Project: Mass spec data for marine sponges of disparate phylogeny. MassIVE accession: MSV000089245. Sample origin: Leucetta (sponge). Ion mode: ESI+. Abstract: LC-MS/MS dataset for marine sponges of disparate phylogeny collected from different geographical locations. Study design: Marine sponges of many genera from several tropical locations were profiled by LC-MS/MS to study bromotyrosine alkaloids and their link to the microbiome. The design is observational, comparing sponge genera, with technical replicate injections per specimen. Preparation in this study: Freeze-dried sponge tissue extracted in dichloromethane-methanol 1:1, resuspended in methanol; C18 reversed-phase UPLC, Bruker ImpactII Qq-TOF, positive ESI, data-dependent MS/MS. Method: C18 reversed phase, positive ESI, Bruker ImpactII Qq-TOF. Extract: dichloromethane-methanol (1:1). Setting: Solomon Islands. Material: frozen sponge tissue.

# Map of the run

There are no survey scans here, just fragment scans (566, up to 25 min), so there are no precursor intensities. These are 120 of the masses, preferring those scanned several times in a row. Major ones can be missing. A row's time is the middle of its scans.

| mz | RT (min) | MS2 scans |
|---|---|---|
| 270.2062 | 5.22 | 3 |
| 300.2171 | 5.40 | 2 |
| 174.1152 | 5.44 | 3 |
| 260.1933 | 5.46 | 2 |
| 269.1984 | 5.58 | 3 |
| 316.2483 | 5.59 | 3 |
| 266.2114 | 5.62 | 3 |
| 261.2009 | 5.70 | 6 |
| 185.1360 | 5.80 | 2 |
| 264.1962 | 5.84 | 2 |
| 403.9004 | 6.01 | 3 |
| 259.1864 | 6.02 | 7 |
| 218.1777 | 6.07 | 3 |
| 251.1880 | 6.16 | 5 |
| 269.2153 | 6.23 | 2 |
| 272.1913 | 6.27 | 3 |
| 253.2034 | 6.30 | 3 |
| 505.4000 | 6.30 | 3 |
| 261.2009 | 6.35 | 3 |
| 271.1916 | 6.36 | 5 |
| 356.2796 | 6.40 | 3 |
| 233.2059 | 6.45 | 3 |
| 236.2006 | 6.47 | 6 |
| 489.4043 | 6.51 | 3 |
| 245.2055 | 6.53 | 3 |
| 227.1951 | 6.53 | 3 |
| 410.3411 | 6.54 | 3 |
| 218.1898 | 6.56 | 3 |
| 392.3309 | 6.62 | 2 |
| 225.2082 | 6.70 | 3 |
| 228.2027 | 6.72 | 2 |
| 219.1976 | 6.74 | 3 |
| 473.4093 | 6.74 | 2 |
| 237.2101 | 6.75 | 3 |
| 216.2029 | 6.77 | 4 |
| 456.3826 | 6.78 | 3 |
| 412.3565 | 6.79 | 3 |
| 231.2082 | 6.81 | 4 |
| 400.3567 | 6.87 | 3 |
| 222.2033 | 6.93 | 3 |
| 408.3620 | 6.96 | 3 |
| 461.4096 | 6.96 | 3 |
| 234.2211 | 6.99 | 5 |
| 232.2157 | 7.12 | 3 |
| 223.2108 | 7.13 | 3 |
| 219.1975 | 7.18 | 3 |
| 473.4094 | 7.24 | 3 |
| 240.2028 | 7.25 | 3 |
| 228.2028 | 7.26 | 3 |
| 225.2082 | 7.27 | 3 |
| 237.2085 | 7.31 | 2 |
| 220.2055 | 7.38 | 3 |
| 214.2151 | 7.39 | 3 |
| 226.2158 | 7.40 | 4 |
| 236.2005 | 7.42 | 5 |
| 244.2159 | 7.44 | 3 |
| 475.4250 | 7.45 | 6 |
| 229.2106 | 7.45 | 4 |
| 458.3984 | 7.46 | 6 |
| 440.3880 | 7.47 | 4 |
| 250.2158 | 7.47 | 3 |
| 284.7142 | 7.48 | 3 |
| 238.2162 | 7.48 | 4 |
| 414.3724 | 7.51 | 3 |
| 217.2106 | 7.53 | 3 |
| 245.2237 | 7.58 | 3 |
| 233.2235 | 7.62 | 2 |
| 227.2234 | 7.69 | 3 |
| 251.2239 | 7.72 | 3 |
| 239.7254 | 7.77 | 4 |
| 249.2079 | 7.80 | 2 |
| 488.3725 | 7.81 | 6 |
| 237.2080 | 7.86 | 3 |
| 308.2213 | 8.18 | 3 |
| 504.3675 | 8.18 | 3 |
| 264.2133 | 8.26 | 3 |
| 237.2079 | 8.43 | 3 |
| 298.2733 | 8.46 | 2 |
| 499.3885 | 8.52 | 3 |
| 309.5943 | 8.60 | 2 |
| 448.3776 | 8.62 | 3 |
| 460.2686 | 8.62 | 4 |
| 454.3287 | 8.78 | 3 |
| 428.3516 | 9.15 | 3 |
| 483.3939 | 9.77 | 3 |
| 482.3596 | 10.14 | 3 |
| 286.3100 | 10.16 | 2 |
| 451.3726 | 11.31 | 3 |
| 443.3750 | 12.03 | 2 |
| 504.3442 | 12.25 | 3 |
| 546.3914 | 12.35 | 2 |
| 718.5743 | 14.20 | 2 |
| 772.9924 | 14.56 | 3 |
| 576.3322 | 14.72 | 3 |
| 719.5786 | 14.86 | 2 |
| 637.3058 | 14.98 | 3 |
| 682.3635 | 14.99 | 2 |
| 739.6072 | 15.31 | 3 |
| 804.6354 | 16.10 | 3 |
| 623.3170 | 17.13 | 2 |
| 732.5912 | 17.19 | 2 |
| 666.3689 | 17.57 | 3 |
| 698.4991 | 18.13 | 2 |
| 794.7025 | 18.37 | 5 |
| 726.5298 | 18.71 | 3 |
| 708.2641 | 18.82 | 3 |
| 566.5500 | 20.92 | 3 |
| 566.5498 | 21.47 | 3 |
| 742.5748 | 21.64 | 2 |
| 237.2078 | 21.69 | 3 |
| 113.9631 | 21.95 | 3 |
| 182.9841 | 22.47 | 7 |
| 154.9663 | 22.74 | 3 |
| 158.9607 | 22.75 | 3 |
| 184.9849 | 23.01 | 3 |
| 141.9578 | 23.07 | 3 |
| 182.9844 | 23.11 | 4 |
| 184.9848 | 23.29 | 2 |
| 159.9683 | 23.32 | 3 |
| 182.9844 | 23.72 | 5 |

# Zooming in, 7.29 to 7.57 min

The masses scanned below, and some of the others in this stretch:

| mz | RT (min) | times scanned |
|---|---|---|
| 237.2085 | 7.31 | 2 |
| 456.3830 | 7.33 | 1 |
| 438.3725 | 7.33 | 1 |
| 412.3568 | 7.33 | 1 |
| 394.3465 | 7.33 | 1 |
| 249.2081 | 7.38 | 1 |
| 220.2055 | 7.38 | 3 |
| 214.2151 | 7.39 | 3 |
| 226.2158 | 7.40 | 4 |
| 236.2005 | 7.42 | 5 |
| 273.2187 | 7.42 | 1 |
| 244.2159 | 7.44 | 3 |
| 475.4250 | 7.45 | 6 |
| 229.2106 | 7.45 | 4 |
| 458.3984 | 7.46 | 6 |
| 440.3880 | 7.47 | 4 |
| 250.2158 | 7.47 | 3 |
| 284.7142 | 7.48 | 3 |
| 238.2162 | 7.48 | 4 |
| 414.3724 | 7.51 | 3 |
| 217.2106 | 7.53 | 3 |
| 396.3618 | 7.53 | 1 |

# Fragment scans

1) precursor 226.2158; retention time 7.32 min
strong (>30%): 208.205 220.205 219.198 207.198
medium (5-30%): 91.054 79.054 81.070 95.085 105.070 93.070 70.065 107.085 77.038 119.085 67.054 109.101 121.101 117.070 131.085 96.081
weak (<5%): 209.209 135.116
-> Ion formula C14H28NO+; adduct and structure open. (p = 0.98).
Assigned peaks:
- 67.054 C5H7+ (C9H21NO lost)
- 70.065 C4H8N+ (C10H20O lost)
- 77.038 C6H5+
- 79.054 C6H7+
- 81.070 C6H9+ (C8H19NO lost)
- 91.054 C7H7+
- 93.070 C7H9+
- 95.085 C7H11+ (C7H17NO lost)
- 96.081 C6H10N+ (C8H18O lost)
- 105.070 C8H9+
- 107.085 C8H11+
- 109.101 C8H13+ (C6H15NO lost)
- 119.085 C9H11+
- 121.101 C9H13+
- 208.205 C14H26N+ (H2O lost)

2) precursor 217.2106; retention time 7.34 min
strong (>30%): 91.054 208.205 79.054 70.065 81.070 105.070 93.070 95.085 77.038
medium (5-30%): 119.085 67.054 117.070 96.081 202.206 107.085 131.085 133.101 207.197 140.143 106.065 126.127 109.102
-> Unassigned.

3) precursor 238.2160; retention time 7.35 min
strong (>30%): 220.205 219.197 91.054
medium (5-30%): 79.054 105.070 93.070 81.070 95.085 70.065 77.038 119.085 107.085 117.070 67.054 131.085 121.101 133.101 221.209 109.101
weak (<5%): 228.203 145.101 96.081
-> Ion formula C15H28NO+; adduct and structure open. (p = 0.99).
Assigned peaks:
- 67.054 C5H7+ (C10H21NO lost)
- 70.065 C4H8N+ (C11H20O lost)
- 77.038 C6H5+
- 79.054 C6H7+ (C9H21NO lost)
- 81.070 C6H9+ (C9H19NO lost)
- 91.054 C7H7+
- 93.070 C7H9+ (C8H19NO lost)
- 95.085 C7H11+ (C8H17NO lost)
- 96.081 C6H10N+ (C9H18O lost)
- 105.070 C8H9+
- 107.085 C8H11+ (C7H17NO lost)
- 109.101 C8H13+ (C7H15NO lost)
- 117.070 C9H9+
- 119.085 C9H11+
- 121.101 C9H13+ (C6H15NO lost)
- 220.205 C15H26N+ (H2O lost)

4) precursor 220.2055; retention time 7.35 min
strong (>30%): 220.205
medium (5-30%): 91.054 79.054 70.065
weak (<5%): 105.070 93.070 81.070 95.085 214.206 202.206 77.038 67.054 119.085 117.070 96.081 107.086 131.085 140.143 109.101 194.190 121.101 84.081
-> Ion formula C15H26N+; adduct and structure open. (p = 0.99).
Assigned peaks:
- 67.054 C5H7+ (C10H19N lost)
- 70.065 C4H8N+ (C11H18 lost)
- 77.038 C6H5+ (C9H21N lost)
- 79.054 C6H7+ (C9H19N lost)
- 81.070 C6H9+ (C9H17N lost)
- 84.081 C5H10N+ (C10H16 lost)
- 91.054 C7H7+ (C8H19N lost)
- 93.070 C7H9+ (C8H17N lost)
- 95.085 C7H11+ (C8H15N lost)
- 96.081 C6H10N+ (C9H16 lost)
- 105.070 C8H9+ (C7H17N lost)
- 107.086 C8H11+ (C7H15N lost)
- 109.101 C8H13+ (C7H13N lost)
- 117.070 C9H9+
- 119.085 C9H11+ (C6H15N lost)
- 121.101 C9H13+ (C6H13N lost)
- 140.143 C9H18N+ (C6H8 lost)
- 194.190 C13H24N+ (C2H2 lost)
- 220.205 precursor

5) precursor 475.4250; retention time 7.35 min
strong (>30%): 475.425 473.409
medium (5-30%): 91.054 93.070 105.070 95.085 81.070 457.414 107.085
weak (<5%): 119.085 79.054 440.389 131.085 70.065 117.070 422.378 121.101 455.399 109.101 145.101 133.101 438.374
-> Ion formula probably C30H55N2O2+.

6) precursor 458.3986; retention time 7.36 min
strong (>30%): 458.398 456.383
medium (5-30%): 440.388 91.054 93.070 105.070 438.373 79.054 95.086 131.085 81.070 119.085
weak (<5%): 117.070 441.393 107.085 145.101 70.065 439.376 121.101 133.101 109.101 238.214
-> Ion formula C30H52NO2+; adduct and structure open. (p = 0.99).
Assigned peaks:
- 70.065 C4H8N+
- 79.054 C6H7+
- 81.070 C6H9+
- 91.054 C7H7+
- 93.070 C7H9+
- 95.086 C7H11+
- 105.070 C8H9+
- 107.085 C8H11+
- 109.101 C8H13+
- 117.070 C9H9+
- 119.085 C9H11+
- 121.101 C9H13+
- 131.085 C10H11+
- 133.101 C10H13+
- 145.101 C11H13+
- 440.388 C30H50NO+ (H2O lost)
- 458.398 precursor
Candidates for C30H51NO2 [M+H]+, with the chance of each:
- 3'-O-Aminopropyl-25-hydroxyvitamin D3, C=C1CCC(OCCCN)CC1=CC=C1CCCC2(C)C1CCC2C(C)CCCC(C)(C)O 0.18
- CC#CCC(C)C(O)C=CC1C(O)CC2CC(=CCCCCN(CCCC)CCCC)CC21 0.03
- none of these 0.79

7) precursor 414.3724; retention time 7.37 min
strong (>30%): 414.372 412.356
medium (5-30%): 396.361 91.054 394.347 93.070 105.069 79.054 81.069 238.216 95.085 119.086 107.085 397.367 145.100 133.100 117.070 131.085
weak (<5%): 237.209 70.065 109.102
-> C28H48NO+; most likely C28H47NO as [M+H]+. No structure assigned. (p = 0.71).
Assigned peaks:
- 70.065 C4H8N+
- 79.054 C6H7+
- 81.069 C6H9+
- 91.054 C7H7+
- 93.070 C7H9+
- 95.085 C7H11+
- 105.069 C8H9+
- 107.085 C8H11+
- 109.102 C8H13+
- 117.070 C9H9+
- 119.086 C9H11+
- 131.085 C10H11+
- 133.100 C10H13+
- 145.100 C11H13+
- 238.216 C15H28NO+ (C13H20 lost)
- 396.361 C28H46N+ (H2O lost)
- 414.372 precursor

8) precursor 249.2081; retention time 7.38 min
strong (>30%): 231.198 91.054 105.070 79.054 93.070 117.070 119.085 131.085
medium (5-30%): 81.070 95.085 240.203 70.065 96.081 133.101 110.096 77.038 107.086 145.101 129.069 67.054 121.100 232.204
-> Mass differences fit H2O to 231.198. By mass alone: 110.096 C7H12N+, 96.081 C6H10N+, 70.065 C4H8N+. Often a marker: 70.065 (proline immonium); isomers are possible.

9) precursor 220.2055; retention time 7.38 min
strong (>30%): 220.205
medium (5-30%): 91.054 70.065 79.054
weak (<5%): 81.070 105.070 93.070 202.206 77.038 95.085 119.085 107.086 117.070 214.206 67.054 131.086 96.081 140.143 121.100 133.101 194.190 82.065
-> Ion formula C15H26N+; adduct and structure open. (p = 0.99).
Assigned peaks:
- 67.054 C5H7+ (C10H19N lost)
- 70.065 C4H8N+ (C11H18 lost)
- 77.038 C6H5+ (C9H21N lost)
- 79.054 C6H7+ (C9H19N lost)
- 81.070 C6H9+ (C9H17N lost)
- 82.065 C5H8N+ (C10H18 lost)
- 91.054 C7H7+ (C8H19N lost)
- 93.070 C7H9+ (C8H17N lost)
- 95.085 C7H11+ (C8H15N lost)
- 96.081 C6H10N+ (C9H16 lost)
- 105.070 C8H9+ (C7H17N lost)
- 107.086 C8H11+ (C7H15N lost)
- 117.070 C9H9+
- 119.085 C9H11+ (C6H15N lost)
- 121.100 C9H13+ (C6H13N lost)
- 133.101 C10H13+ (C5H13N lost)
- 140.143 C9H18N+ (C6H8 lost)
- 194.190 C13H24N+ (C2H2 lost)
- 220.205 precursor

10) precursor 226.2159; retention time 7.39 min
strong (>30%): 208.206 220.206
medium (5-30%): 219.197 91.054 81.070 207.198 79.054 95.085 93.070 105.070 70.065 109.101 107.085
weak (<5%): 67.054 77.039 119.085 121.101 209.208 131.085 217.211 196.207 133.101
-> Ion formula C14H28NO+; adduct and structure open. (p = 0.96).
Assigned peaks:
- 67.054 C5H7+ (C9H21NO lost)
- 70.065 C4H8N+ (C10H20O lost)
- 77.039 C6H5+
- 79.054 C6H7+
- 81.070 C6H9+ (C8H19NO lost)
- 91.054 C7H7+
- 93.070 C7H9+
- 95.085 C7H11+ (C7H17NO lost)
- 105.070 C8H9+
- 107.085 C8H11+
- 109.101 C8H13+ (C6H15NO lost)
- 119.085 C9H11+
- 121.101 C9H13+
- 208.206 C14H26N+ (H2O lost)

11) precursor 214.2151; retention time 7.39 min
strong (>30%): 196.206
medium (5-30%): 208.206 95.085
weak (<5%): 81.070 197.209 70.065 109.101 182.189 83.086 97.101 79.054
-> C13H28NO+; most likely C13H27NO as [M+H]+. No structure assigned. A better scan would help confirm this. (p = 0.87).
Assigned peaks:
- 81.070 C6H9+
- 95.085 C7H11+
- 196.206 C13H26N+ (H2O lost)

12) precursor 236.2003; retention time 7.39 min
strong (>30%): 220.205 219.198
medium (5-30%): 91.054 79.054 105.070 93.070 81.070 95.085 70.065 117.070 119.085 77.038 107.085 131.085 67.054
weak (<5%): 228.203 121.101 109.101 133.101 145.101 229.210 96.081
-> Ion formula C15H26NO+; adduct and structure open. (p = 0.99).
Assigned peaks:
- 67.054 C5H7+ (C10H19NO lost)
- 70.065 C4H8N+ (C11H18O lost)
- 77.038 C6H5+ (C9H21NO lost)
- 79.054 C6H7+ (C9H19NO lost)
- 81.070 C6H9+ (C9H17NO lost)
- 91.054 C7H7+ (C8H19NO lost)
- 93.070 C7H9+ (C8H17NO lost)
- 95.085 C7H11+ (C8H15NO lost)
- 105.070 C8H9+ (C7H17NO lost)
- 107.085 C8H11+ (C7H15NO lost)
- 109.101 C8H13+ (C7H13NO lost)
- 117.070 C9H9+
- 119.085 C9H11+ (C6H15NO lost)
- 121.101 C9H13+ (C6H13NO lost)
- 133.101 C10H13+ (C5H13NO lost)

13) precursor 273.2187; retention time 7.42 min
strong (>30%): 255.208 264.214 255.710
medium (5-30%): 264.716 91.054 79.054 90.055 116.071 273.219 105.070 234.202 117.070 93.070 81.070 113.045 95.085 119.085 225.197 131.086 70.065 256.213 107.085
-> Mass differences fit H2O to 255.208. By mass alone: 119.085 C9H11+, 116.071 C5H10NO2+, 107.085 C8H11+, 95.085 C7H11+, 93.070 C7H9+, 90.055 C3H8NO2+, 81.070 C6H9+, 79.054 C6H7+, 70.065 C4H8N+.

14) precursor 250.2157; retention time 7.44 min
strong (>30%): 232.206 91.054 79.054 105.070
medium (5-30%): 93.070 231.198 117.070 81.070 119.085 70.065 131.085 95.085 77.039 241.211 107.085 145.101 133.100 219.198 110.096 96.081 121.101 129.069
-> C16H28NO+; most likely C16H27NO as [M+H]+. No structure assigned. (p = 0.91).
Assigned peaks:
- 70.065 C4H8N+ (C12H20O lost)
- 77.039 C6H5+ (C10H23NO lost)
- 79.054 C6H7+ (C10H21NO lost)
- 81.070 C6H9+ (C10H19NO lost)
- 91.054 C7H7+ (C9H21NO lost)
- 93.070 C7H9+ (C9H19NO lost)
- 95.085 C7H11+ (C9H17NO lost)
- 96.081 C6H10N+ (C10H18O lost)
- 105.070 C8H9+ (C8H19NO lost)
- 107.085 C8H11+ (C8H17NO lost)
- 110.096 C7H12N+ (C9H16O lost)
- 117.070 C9H9+
- 119.085 C9H11+ (C7H17NO lost)
- 121.101 C9H13+ (C7H15NO lost)
- 129.069 C10H9+
- 131.085 C10H11+
- 133.100 C10H13+ (C6H15NO lost)
- 232.206 C16H26N+ (H2O lost)

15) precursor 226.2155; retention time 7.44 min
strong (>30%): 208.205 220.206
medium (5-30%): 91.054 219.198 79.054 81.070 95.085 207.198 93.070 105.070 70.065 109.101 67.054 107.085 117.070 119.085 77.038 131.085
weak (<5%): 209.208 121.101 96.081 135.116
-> Ion formula C14H28NO+; adduct and structure open. A better scan would help confirm this. (p = 0.94).
Assigned peaks:
- 67.054 C5H7+ (C9H21NO lost)
- 70.065 C4H8N+ (C10H20O lost)
- 77.038 C6H5+
- 79.054 C6H7+
- 81.070 C6H9+ (C8H19NO lost)
- 91.054 C7H7+
- 93.070 C7H9+
- 95.085 C7H11+ (C7H17NO lost)
- 96.081 C6H10N+ (C8H18O lost)
- 105.070 C8H9+
- 107.085 C8H11+
- 109.101 C8H13+ (C6H15NO lost)
- 119.085 C9H11+
- 121.101 C9H13+
- 208.205 C14H26N+ (H2O lost)

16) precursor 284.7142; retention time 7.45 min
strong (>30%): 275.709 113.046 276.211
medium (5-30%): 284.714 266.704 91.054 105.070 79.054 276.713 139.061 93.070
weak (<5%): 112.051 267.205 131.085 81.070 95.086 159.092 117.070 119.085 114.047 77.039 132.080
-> Mass differences fit H2O to 266.704. By mass alone: 79.054 C6H7+.

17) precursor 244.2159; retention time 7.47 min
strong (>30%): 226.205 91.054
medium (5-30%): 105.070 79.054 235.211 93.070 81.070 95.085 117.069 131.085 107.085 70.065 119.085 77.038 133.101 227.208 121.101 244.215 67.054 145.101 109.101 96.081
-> Mass differences fit H2O to 226.205.

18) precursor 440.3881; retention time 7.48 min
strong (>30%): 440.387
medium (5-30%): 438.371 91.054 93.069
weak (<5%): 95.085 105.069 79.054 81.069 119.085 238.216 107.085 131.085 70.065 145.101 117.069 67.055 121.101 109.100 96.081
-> Ion formula probably C30H50NO+. (p = 0.82).
Assigned peaks:
- 67.055 C5H7+
- 70.065 C4H8N+
- 79.054 C6H7+
- 81.069 C6H9+
- 91.054 C7H7+
- 93.069 C7H9+
- 95.085 C7H11+
- 96.081 C6H10N+
- 105.069 C8H9+
- 107.085 C8H11+
- 109.100 C8H13+
- 117.069 C9H9+
- 119.085 C9H11+
- 121.101 C9H13+
- 131.085 C10H11+
- 145.101 C11H13+
- 238.216 C15H28NO+
- 440.387 precursor

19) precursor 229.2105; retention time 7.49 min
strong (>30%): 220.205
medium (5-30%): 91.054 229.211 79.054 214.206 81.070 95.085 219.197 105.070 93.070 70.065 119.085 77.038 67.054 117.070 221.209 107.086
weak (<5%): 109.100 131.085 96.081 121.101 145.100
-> Unassigned.

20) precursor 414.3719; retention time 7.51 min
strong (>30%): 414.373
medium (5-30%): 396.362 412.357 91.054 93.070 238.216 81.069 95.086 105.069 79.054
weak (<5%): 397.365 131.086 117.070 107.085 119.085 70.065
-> C28H48NO+; most likely C28H47NO as [M+H]+. No structure assigned. (p = 0.71).
Assigned peaks:
- 70.065 C4H8N+
- 79.054 C6H7+
- 81.069 C6H9+
- 91.054 C7H7+
- 93.070 C7H9+
- 95.086 C7H11+
- 105.069 C8H9+
- 107.085 C8H11+
- 117.070 C9H9+
- 119.085 C9H11+
- 131.086 C10H11+
- 238.216 C15H28NO+ (C13H20 lost)
- 396.362 C28H46N+ (H2O lost)
- 414.373 precursor

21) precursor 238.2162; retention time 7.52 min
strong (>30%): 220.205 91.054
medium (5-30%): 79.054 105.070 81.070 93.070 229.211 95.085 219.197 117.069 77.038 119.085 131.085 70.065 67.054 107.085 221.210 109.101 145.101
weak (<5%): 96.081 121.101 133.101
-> Ion formula C15H28NO+; adduct and structure open. (p = 0.99).
Assigned peaks:
- 67.054 C5H7+ (C10H21NO lost)
- 70.065 C4H8N+ (C11H20O lost)
- 77.038 C6H5+
- 79.054 C6H7+ (C9H21NO lost)
- 81.070 C6H9+ (C9H19NO lost)
- 91.054 C7H7+
- 93.070 C7H9+ (C8H19NO lost)
- 95.085 C7H11+ (C8H17NO lost)
- 96.081 C6H10N+ (C9H18O lost)
- 105.070 C8H9+
- 107.085 C8H11+ (C7H17NO lost)
- 109.101 C8H13+ (C7H15NO lost)
- 117.069 C9H9+
- 119.085 C9H11+
- 121.101 C9H13+ (C6H15NO lost)
- 220.205 C15H26N+ (H2O lost)

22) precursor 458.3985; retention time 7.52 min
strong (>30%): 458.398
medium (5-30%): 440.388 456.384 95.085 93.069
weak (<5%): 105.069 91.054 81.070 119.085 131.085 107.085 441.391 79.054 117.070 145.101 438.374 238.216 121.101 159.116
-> Ion formula C30H52NO2+; adduct and structure open. (p = 0.99).
Assigned peaks:
- 79.054 C6H7+
- 81.070 C6H9+
- 91.054 C7H7+
- 93.069 C7H9+
- 95.085 C7H11+
- 105.069 C8H9+
- 107.085 C8H11+
- 117.070 C9H9+
- 119.085 C9H11+
- 121.101 C9H13+
- 131.085 C10H11+
- 145.101 C11H13+
- 159.116 C12H15+
- 238.216 C15H28NO+
- 440.388 C30H50NO+ (H2O lost)
- 458.398 precursor
Candidates for C30H51NO2 [M+H]+, with the chance of each:
- 3'-O-Aminopropyl-25-hydroxyvitamin D3, C=C1CCC(OCCCN)CC1=CC=C1CCCC2(C)C1CCC2C(C)CCCC(C)(C)O 0.18
- CC#CCC(C)C(O)C=CC1C(O)CC2CC(=CCCCCN(CCCC)CCCC)CC21 0.03
- none of these 0.79

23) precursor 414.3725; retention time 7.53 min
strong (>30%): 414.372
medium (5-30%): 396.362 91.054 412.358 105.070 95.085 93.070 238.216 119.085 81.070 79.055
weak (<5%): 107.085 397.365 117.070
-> C28H48NO+; most likely C28H47NO as [M+H]+. No structure assigned. (p = 0.71).
Assigned peaks:
- 79.055 C6H7+
- 81.070 C6H9+
- 91.054 C7H7+
- 93.070 C7H9+
- 95.085 C7H11+
- 105.070 C8H9+
- 107.085 C8H11+
- 117.070 C9H9+
- 119.085 C9H11+
- 238.216 C15H28NO+ (C13H20 lost)
- 396.362 C28H46N+ (H2O lost)
- 414.372 precursor

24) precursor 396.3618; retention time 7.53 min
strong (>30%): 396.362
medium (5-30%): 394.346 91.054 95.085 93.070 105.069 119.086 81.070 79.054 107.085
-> Comes out with scan 7, and together they fit one molecule, C28H47NO, as [M+H]+ there and [M+H-H2O]+ here. That would make the ion C28H46N+.
Assigned peaks:
- 79.054 C6H7+
- 81.070 C6H9+
- 91.054 C7H7+
- 93.070 C7H9+
- 95.085 C7H11+
- 105.069 C8H9+
- 107.085 C8H11+
- 119.086 C9H11+
- 396.362 precursor

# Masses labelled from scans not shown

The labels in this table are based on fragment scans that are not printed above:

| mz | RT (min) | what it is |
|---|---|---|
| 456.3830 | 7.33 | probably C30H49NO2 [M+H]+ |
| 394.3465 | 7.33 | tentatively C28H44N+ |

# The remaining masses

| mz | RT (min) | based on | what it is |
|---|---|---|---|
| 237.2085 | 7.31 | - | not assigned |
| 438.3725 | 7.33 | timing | probably [M+H-H2O]+ of the molecule that gives 456.3830 (C30H49NO2) |
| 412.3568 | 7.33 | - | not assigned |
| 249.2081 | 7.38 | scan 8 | not assigned |
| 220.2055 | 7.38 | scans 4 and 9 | C15H26N+ |
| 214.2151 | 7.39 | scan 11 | probably C13H27NO [M+H]+ |
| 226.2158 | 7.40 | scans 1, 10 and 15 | C14H28NO+ |
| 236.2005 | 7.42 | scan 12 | C15H26NO+ |
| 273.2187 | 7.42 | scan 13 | not assigned |
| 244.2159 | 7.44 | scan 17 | not assigned |
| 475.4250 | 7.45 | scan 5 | tentatively C30H55N2O2+ |
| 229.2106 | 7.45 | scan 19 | not assigned |
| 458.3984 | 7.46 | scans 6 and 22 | C30H52NO2+ |
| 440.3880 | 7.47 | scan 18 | tentatively C30H50NO+ |
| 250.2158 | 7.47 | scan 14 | probably C16H27NO [M+H]+ |
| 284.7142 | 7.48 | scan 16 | not assigned |
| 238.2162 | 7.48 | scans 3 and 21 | C15H28NO+ |
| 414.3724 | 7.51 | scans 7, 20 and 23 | probably C28H47NO [M+H]+ |
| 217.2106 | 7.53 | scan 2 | not assigned |
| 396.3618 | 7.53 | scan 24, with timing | probably [M+H-H2O]+ of the molecule that gives 414.3724 (C28H47NO) |

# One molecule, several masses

- At 7.33 min, 2 masses probably come from one molecule, C30H49NO2: 456.3830 [M+H]+ and 438.3725 [M+H-H2O]+.
- At 7.51 min, 2 masses probably come from one molecule, C28H47NO: 414.3724 [M+H]+ and 396.3618 [M+H-H2O]+.